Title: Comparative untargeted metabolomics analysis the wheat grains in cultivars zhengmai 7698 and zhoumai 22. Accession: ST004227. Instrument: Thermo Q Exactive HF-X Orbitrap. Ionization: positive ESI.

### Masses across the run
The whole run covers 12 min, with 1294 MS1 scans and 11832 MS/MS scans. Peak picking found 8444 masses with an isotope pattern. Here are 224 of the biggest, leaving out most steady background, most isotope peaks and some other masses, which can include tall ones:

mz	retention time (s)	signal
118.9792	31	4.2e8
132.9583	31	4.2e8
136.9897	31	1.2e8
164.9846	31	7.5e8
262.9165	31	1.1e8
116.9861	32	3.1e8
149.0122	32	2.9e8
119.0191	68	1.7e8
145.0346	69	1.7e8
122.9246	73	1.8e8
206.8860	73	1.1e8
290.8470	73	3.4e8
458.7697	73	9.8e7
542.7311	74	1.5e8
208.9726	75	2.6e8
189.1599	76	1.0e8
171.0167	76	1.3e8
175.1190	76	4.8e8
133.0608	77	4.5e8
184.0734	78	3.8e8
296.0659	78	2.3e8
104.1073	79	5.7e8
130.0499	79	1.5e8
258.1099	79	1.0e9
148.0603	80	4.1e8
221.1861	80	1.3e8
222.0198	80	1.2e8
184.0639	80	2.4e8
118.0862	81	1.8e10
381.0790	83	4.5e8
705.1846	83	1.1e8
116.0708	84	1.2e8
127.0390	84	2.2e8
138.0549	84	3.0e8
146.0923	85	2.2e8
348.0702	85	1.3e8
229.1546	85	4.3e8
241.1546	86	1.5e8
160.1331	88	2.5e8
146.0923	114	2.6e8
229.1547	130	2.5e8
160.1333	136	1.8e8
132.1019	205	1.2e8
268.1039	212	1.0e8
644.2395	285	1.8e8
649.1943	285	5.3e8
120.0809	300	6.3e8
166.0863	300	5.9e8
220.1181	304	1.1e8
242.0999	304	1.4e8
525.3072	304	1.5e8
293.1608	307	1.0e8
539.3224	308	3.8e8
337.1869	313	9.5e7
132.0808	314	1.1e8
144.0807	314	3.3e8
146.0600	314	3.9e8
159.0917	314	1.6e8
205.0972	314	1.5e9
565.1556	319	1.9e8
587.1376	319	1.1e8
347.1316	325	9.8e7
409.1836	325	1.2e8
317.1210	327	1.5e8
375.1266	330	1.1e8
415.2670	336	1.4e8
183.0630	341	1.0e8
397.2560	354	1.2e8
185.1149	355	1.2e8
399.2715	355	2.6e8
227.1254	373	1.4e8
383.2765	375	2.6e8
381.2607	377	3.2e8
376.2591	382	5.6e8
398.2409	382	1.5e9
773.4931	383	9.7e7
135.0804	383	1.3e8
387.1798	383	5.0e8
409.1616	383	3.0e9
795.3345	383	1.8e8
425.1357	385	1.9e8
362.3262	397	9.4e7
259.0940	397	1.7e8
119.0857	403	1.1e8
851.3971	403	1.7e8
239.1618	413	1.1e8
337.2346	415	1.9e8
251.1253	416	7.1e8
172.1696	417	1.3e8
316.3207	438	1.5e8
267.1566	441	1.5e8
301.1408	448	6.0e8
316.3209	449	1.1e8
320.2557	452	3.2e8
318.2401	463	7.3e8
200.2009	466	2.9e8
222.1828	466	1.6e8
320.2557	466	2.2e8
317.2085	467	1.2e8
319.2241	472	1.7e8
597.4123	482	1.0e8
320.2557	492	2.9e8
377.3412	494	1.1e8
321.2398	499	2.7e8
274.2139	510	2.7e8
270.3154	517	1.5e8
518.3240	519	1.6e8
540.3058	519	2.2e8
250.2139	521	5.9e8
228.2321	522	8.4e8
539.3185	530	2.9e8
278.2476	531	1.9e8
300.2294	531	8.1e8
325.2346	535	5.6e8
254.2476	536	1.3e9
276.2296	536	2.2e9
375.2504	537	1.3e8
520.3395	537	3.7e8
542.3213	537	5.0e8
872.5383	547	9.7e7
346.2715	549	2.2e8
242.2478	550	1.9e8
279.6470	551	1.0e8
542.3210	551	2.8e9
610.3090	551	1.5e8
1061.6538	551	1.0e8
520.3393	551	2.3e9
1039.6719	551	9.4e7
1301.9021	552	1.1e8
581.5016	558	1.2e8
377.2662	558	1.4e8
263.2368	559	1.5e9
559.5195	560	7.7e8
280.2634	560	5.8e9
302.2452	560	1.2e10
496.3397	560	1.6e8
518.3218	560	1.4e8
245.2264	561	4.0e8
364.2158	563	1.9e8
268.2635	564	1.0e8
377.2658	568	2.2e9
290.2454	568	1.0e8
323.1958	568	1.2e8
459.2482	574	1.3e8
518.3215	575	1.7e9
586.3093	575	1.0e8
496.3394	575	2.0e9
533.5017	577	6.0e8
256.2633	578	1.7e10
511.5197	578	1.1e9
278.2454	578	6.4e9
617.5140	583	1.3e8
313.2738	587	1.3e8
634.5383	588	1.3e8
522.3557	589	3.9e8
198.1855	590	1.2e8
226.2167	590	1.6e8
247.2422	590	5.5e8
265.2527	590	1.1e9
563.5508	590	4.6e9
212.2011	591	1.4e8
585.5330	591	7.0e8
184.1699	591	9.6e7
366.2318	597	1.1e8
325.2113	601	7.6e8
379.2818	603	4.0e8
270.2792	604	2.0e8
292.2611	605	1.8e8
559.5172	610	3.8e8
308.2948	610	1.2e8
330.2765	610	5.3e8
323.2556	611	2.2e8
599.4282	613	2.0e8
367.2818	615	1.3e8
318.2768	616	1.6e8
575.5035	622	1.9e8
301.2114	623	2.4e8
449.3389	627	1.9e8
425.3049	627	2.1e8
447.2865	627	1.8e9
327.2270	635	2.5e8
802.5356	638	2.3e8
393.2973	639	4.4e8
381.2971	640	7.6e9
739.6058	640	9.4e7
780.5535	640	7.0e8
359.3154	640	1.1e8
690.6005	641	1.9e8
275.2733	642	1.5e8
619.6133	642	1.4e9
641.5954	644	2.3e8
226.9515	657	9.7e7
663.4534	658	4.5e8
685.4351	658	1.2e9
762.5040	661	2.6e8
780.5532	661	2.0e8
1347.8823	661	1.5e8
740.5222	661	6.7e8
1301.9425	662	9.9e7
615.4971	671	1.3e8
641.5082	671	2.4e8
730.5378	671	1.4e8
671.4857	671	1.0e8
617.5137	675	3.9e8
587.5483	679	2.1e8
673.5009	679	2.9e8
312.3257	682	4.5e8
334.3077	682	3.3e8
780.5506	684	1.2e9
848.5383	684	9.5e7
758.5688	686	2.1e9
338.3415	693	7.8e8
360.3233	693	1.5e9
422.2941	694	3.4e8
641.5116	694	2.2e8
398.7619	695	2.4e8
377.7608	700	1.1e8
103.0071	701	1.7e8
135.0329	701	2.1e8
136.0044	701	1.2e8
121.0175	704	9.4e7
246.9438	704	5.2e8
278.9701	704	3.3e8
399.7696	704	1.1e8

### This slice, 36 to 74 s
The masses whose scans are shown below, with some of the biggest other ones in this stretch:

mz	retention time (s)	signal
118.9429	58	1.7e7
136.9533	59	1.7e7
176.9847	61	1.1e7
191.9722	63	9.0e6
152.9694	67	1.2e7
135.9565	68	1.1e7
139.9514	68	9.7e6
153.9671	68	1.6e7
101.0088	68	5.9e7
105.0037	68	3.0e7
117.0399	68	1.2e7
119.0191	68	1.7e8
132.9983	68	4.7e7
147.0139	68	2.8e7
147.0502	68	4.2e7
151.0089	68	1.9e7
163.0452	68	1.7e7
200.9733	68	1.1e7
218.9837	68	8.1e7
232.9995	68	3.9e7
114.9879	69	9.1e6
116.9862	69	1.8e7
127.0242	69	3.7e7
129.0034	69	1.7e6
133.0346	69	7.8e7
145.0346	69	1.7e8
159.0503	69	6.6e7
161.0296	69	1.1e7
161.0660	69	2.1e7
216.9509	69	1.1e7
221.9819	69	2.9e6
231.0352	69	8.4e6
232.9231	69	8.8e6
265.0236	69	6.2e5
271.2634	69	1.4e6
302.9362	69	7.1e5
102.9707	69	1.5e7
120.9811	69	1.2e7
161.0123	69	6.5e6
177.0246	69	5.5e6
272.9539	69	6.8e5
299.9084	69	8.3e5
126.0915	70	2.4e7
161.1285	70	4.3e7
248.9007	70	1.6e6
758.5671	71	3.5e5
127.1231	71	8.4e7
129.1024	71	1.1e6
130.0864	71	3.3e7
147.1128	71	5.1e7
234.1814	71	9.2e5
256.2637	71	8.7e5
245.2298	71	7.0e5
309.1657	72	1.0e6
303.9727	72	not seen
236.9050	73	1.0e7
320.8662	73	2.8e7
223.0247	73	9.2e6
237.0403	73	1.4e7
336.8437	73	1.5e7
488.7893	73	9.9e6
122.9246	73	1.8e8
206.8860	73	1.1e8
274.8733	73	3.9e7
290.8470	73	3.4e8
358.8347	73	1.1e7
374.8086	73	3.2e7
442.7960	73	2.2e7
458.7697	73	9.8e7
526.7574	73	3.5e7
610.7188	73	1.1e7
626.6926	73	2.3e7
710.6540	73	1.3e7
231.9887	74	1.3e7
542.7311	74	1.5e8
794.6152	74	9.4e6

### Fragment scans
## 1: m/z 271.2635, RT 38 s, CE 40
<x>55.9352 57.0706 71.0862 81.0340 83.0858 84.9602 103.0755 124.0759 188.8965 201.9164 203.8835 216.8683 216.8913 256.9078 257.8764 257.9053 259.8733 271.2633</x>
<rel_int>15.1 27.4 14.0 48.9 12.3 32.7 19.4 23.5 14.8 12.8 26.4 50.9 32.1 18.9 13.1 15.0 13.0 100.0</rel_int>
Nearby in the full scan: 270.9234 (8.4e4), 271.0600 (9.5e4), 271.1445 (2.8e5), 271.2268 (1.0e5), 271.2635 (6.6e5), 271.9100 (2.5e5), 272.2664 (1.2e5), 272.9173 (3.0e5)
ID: Likely formula C17H34O2 ([M+H]+, ion C17H35O2+). The spectrum may be mixed.

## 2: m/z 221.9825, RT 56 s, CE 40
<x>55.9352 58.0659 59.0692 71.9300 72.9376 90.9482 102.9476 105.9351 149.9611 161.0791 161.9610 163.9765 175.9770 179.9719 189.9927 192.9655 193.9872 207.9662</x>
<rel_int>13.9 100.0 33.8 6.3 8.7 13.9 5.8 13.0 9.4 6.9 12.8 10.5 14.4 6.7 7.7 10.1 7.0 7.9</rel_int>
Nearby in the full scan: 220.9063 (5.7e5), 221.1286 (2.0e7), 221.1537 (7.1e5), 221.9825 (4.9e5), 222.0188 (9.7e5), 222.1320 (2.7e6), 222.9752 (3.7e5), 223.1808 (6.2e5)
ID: Likely inorganic or metal-containing ion. Estimated probability 0.80. The spectrum may be mixed.

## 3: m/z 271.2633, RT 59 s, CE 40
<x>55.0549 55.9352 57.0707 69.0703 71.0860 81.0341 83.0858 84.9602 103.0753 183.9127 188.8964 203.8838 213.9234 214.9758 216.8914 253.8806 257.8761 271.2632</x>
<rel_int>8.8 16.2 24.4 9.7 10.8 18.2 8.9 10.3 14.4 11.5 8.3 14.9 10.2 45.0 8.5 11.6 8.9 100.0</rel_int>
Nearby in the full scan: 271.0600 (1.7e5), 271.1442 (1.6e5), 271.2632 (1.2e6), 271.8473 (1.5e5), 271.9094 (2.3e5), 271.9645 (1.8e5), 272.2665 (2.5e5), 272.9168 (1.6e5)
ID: Likely formula C17H34O2 ([M+H]+, ion C17H35O2+).

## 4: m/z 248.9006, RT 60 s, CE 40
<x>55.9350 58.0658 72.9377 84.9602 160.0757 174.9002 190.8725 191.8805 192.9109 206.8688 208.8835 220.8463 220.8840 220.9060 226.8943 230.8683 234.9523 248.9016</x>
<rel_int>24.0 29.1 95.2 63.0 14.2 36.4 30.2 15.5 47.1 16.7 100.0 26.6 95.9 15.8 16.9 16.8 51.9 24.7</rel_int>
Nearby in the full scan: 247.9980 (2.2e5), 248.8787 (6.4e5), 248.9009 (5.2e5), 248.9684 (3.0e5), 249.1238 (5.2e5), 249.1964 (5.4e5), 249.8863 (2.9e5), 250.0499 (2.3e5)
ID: Likely inorganic or metal-containing ion. Estimated probability 0.80. The spectrum may be mixed.

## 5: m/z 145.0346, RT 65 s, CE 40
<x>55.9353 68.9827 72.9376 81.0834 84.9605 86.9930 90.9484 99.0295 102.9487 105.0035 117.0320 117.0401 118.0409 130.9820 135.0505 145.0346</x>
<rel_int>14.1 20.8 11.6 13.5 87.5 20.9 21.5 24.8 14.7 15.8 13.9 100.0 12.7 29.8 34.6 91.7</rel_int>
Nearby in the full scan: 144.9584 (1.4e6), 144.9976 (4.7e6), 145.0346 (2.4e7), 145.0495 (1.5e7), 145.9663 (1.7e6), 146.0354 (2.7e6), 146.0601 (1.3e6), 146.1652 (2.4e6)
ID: Precursor loses CO to 117.0401. The spectrum may be mixed.

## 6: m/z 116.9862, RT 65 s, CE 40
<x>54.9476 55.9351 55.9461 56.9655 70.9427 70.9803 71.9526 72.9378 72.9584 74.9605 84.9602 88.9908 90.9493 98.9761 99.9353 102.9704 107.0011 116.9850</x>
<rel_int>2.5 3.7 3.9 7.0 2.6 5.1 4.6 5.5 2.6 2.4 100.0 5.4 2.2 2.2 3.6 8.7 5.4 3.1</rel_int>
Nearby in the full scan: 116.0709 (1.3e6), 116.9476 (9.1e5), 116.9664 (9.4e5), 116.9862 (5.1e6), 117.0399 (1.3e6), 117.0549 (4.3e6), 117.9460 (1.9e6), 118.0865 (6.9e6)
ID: Likely inorganic or metal-containing ion. Estimated probability 0.80. The spectrum may be mixed.

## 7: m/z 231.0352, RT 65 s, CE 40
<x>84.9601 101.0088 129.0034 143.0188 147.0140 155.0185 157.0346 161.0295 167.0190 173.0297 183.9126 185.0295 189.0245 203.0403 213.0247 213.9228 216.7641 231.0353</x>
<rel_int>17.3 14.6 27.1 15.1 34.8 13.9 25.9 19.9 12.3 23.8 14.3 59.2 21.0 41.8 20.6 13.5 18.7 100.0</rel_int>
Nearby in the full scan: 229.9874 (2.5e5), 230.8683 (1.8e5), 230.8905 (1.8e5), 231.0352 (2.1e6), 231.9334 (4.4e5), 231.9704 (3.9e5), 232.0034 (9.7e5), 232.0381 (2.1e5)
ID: Precursor loses CO to 203.0403, C2H2O to 189.0245, CH2O2 to 185.0295, C2H2O3 to 157.0346.

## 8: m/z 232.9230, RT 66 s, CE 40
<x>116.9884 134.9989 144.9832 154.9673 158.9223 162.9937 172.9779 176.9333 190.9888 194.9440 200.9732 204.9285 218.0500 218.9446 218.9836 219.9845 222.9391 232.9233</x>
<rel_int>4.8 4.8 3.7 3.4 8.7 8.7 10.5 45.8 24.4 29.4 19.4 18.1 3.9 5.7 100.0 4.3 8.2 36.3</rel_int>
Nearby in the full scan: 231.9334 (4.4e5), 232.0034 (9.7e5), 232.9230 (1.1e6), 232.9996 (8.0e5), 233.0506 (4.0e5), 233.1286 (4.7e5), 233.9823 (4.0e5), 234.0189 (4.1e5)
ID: Likely inorganic or metal-containing ion. Estimated probability 0.80. The spectrum may be mixed.

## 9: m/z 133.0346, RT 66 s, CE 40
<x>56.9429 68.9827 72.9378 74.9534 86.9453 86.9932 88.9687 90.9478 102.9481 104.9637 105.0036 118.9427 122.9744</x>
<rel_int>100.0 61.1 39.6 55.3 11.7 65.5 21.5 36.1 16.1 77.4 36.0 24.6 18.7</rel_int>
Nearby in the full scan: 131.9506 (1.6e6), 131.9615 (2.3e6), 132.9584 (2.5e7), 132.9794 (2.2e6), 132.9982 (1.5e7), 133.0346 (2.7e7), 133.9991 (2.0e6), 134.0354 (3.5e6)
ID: Reads as magnesium adduct ion (MgC3H9O4+). This scan alone may not settle the call. Estimated probability 0.95. The spectrum may be mixed.

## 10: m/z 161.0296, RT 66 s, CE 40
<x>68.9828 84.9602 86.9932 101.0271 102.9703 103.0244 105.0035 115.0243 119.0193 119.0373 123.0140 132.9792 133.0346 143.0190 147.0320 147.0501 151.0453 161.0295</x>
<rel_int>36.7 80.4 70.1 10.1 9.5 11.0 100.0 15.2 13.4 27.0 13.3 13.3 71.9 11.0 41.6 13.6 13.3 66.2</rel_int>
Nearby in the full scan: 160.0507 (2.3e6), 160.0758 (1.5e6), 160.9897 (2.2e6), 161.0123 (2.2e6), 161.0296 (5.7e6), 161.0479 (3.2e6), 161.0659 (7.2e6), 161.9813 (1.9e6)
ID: Reads as magnesium adduct ion (MgC4H9O5+). Estimated probability 0.71. The spectrum may be mixed.

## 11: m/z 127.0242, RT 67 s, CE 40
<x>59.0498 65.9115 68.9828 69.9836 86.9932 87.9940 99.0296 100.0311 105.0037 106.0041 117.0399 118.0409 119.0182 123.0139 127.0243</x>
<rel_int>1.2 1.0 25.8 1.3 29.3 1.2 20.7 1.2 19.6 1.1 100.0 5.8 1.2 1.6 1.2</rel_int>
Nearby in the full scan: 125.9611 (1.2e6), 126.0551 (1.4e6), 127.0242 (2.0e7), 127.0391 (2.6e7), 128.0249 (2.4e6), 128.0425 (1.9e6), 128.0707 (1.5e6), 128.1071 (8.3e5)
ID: Reads as magnesium adduct ion (MgC4H7O3+). Estimated probability 0.75. The spectrum may be mixed.

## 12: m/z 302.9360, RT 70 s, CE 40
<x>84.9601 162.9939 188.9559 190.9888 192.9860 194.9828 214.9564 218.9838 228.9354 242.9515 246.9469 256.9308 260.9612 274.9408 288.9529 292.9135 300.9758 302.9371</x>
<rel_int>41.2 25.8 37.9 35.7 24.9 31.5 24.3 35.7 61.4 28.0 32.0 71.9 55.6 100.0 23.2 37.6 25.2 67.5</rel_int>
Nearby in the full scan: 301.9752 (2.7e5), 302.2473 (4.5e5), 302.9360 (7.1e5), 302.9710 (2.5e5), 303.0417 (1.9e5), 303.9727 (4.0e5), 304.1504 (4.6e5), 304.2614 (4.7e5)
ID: Likely inorganic or metal-containing ion. Estimated probability 0.80. The spectrum may be mixed.

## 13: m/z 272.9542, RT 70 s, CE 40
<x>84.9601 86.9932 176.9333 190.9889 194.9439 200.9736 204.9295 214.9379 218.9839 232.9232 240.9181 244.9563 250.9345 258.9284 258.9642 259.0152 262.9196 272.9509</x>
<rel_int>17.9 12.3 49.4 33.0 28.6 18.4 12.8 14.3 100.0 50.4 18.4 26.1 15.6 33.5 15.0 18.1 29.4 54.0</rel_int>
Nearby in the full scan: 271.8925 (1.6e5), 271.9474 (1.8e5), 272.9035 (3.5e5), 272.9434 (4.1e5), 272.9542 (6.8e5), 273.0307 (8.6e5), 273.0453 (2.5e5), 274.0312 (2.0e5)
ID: Likely inorganic or metal-containing ion. Estimated probability 0.65. The spectrum may be mixed.

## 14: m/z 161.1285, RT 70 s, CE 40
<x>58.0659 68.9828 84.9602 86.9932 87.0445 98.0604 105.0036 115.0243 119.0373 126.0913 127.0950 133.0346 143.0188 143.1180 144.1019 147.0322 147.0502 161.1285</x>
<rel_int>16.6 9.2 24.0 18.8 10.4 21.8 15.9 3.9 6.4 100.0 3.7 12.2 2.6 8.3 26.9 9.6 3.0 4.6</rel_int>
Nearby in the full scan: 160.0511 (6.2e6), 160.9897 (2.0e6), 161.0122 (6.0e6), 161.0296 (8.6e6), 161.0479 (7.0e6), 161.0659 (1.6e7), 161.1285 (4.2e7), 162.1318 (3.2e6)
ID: The ion is C7H17N2O2+. Estimated probability 1.00.
Assigned peaks:
  58.0659 C3H8N+
  87.0445 C4H7O2+
  98.0604 C5H8NO+
  126.0913 C7H12NO+
  143.1180 C7H15N2O+
  144.1019 C7H14NO2+
  161.1285 C7H17N2O2+ precursor

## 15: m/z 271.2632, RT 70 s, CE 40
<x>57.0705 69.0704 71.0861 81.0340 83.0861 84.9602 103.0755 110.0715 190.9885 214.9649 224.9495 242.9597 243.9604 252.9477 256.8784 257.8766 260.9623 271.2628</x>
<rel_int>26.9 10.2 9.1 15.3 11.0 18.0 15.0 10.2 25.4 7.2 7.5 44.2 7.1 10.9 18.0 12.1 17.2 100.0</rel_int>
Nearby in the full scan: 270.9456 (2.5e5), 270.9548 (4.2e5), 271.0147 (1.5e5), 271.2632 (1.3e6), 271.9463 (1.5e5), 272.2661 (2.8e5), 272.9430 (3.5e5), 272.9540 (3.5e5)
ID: Likely formula C17H34O2 ([M+H]+, ion C17H35O2+).

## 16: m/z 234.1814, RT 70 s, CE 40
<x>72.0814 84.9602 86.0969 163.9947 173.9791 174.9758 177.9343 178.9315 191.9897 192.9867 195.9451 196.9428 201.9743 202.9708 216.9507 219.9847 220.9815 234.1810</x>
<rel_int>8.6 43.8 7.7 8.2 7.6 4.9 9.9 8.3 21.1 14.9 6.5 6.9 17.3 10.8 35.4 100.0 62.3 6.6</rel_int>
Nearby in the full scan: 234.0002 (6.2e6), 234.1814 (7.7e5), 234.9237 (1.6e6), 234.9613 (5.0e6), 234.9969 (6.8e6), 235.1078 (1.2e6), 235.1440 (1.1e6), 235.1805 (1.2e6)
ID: Ion formula probably C10H24N3O3+. The call may need more than this one scan. Much of the strong signal is not assigned to this ion. The spectrum may be mixed.

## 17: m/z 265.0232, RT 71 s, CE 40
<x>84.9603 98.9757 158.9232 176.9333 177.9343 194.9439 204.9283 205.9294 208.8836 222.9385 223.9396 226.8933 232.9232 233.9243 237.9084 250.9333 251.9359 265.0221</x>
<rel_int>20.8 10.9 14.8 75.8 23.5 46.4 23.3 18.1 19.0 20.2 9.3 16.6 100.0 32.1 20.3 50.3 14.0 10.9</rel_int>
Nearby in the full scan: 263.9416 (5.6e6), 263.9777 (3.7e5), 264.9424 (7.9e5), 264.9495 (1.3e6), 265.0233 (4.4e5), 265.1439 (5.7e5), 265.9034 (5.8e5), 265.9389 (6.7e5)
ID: Likely inorganic or metal-containing ion. Estimated probability 0.65. The spectrum may be mixed.

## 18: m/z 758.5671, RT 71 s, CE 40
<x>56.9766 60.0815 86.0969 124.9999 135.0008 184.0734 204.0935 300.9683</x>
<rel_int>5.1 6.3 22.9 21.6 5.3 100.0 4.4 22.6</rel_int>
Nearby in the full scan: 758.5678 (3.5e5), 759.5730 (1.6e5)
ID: Fragments are those of a phosphatidylcholine. Mass fits PC 34:2, C42H80NO8P, as [M+H]+.
Assigned peaks:
  60.0815 C3H10N+
  86.0969 C5H12N+
  124.9999 C2H6O4P+
  184.0734 C5H15NO4P+

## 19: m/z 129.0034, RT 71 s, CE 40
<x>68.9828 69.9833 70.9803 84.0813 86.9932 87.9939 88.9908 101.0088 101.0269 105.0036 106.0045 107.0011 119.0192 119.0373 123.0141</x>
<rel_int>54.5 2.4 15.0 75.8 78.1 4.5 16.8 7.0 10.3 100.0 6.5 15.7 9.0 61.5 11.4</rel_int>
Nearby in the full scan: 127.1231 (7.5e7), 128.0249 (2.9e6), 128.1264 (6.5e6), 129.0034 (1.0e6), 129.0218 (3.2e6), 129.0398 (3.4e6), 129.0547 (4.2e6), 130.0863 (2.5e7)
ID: Reads as magnesium adduct ion (MgC3H5O4+). Estimated probability 0.81. The spectrum may be mixed.

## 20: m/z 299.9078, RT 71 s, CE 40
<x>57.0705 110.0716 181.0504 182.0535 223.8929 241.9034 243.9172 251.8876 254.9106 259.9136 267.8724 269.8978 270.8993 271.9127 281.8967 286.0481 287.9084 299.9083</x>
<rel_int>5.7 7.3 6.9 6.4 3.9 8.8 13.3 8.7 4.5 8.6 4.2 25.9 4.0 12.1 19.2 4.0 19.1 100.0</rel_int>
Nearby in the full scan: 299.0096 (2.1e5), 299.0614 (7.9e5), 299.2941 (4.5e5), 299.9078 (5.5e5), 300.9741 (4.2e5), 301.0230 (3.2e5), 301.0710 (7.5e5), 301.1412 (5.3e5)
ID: Likely inorganic or metal-containing ion. Estimated probability 0.80. The spectrum may be mixed.

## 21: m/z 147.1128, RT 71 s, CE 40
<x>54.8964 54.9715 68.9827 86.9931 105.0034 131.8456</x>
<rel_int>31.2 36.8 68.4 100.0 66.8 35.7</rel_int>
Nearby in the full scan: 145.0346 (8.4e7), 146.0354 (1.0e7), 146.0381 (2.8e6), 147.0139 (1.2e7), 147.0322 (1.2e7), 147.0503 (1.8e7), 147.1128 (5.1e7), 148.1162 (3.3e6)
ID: The ion is C6H15N2O2+. Much of the strong signal is not assigned to this ion.

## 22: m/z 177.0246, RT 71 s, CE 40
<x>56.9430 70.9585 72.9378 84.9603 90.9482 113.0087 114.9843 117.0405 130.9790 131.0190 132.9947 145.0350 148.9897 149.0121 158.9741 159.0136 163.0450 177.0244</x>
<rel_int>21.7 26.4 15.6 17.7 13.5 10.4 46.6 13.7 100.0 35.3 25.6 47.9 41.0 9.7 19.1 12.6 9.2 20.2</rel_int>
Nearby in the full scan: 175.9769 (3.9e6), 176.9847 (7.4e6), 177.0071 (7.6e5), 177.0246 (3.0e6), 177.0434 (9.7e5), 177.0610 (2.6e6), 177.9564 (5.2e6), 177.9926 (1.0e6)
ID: Precursor loses CH2O2 to 131.0190. The spectrum may be mixed.

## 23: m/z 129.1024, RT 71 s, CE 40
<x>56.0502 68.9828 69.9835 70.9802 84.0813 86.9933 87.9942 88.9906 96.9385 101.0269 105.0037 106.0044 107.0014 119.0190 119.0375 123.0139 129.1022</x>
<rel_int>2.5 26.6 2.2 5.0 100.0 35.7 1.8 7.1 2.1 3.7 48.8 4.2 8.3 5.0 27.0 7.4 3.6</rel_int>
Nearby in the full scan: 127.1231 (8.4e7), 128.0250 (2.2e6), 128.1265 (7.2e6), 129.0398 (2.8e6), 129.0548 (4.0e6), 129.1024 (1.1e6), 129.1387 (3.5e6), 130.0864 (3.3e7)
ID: The ion is C6H13N2O+. This ion alone may not settle the call. Much of the strong signal is not assigned to this ion. The spectrum may be mixed.

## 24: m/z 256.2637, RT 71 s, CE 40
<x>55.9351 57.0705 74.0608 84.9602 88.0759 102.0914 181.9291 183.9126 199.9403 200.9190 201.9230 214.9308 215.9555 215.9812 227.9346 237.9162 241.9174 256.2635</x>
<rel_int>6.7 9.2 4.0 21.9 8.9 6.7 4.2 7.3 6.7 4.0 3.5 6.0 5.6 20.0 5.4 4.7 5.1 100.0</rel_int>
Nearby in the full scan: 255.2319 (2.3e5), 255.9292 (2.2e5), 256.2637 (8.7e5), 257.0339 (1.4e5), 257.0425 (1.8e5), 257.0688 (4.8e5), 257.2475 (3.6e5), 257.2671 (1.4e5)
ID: Ion formula probably C16H34NO+.

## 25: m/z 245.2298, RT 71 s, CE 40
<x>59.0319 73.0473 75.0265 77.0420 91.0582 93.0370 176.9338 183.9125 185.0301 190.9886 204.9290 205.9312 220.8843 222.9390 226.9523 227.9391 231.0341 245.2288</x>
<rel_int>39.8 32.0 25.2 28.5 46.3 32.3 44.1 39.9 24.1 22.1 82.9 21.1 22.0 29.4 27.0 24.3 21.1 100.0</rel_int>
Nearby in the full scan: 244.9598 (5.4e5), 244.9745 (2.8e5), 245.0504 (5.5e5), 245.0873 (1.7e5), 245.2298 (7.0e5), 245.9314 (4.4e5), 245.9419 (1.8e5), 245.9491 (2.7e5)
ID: Unknown. The spectrum may be mixed.

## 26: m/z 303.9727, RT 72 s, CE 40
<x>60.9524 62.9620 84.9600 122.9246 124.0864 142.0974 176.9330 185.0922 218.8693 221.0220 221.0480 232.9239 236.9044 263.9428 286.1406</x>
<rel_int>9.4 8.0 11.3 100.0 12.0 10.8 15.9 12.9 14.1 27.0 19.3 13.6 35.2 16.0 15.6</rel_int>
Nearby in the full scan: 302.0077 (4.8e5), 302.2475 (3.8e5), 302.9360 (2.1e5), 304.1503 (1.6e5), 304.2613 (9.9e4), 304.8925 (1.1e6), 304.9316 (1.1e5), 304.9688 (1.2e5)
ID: Likely inorganic or metal-containing ion. Estimated probability 0.65.

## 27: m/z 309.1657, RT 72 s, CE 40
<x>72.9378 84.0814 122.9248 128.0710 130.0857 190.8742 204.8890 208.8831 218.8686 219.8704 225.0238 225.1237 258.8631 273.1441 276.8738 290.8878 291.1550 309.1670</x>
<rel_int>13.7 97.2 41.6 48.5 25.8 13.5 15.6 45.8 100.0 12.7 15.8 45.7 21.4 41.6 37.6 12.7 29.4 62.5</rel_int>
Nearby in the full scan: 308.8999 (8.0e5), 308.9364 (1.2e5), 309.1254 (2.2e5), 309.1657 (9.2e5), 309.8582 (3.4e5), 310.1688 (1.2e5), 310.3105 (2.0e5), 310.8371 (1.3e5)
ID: Likely formula C12H24N2O7 ([M+H]+, ion C12H25N2O7+). The spectrum may be mixed.

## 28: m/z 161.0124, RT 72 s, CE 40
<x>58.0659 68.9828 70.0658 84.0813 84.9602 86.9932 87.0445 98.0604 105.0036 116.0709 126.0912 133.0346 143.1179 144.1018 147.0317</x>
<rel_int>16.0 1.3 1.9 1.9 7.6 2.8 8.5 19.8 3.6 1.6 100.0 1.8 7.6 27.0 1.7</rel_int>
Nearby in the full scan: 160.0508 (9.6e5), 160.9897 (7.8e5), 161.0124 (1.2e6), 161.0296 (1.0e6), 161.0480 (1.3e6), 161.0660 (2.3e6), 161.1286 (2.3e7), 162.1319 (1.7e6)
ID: No confident match or formula. The spectrum may be mixed.

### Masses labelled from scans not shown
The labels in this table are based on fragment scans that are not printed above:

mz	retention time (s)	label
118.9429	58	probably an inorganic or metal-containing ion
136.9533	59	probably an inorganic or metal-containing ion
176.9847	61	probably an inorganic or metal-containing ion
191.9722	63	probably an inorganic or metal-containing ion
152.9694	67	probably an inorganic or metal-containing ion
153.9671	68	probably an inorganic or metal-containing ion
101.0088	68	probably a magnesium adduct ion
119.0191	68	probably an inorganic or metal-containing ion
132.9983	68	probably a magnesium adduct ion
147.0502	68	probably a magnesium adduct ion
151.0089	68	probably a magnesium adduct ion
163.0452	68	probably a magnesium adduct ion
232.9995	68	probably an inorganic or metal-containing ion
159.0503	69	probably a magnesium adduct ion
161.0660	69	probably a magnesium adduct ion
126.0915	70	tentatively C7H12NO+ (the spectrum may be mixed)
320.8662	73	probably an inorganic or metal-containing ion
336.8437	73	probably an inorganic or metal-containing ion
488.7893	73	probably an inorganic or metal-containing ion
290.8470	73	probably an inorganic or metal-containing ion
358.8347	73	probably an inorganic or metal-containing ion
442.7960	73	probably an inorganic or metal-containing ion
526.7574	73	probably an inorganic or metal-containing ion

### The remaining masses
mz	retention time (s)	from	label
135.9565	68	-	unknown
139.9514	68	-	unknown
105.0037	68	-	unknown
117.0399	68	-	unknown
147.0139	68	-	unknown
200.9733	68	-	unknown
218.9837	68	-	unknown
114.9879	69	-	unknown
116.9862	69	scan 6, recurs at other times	probably an inorganic or metal-containing ion (perhaps background, or a peak's tail)
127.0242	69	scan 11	probably a magnesium adduct ion
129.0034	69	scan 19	probably a magnesium adduct ion
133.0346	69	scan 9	probably a magnesium adduct ion
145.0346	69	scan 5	unknown
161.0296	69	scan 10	probably a magnesium adduct ion
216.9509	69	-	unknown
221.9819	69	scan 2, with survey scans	probably an isotope peak of 218.9837
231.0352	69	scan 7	unknown
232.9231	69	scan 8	probably an inorganic or metal-containing ion
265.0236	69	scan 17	probably an inorganic or metal-containing ion
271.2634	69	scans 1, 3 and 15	probably C17H34O2 [M+H]+ (the spectrum may be mixed)
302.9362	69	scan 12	probably an inorganic or metal-containing ion
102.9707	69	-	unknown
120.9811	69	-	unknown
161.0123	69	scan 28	unknown
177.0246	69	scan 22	unknown
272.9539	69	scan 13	probably an inorganic or metal-containing ion
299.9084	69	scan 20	probably an inorganic or metal-containing ion
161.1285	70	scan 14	C7H17N2O2+
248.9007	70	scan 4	probably an inorganic or metal-containing ion
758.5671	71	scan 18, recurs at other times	PC 34:2, C42H80NO8P [M+H]+ (perhaps background, or a peak's tail)
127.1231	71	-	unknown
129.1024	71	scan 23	probably C6H13N2O+ (the spectrum may be mixed)
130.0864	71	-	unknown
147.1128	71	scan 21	probably C6H15N2O2+ (the spectrum may be mixed)
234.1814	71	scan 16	tentatively C10H24N3O3+ (the spectrum may be mixed)
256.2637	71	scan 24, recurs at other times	tentatively C16H34NO+ (perhaps background, or a peak's tail)
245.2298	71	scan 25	unknown
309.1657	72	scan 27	probably C12H24N2O7 [M+H]+ (the spectrum may be mixed)
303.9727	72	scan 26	probably an inorganic or metal-containing ion (not in the survey scan, so doubtful)
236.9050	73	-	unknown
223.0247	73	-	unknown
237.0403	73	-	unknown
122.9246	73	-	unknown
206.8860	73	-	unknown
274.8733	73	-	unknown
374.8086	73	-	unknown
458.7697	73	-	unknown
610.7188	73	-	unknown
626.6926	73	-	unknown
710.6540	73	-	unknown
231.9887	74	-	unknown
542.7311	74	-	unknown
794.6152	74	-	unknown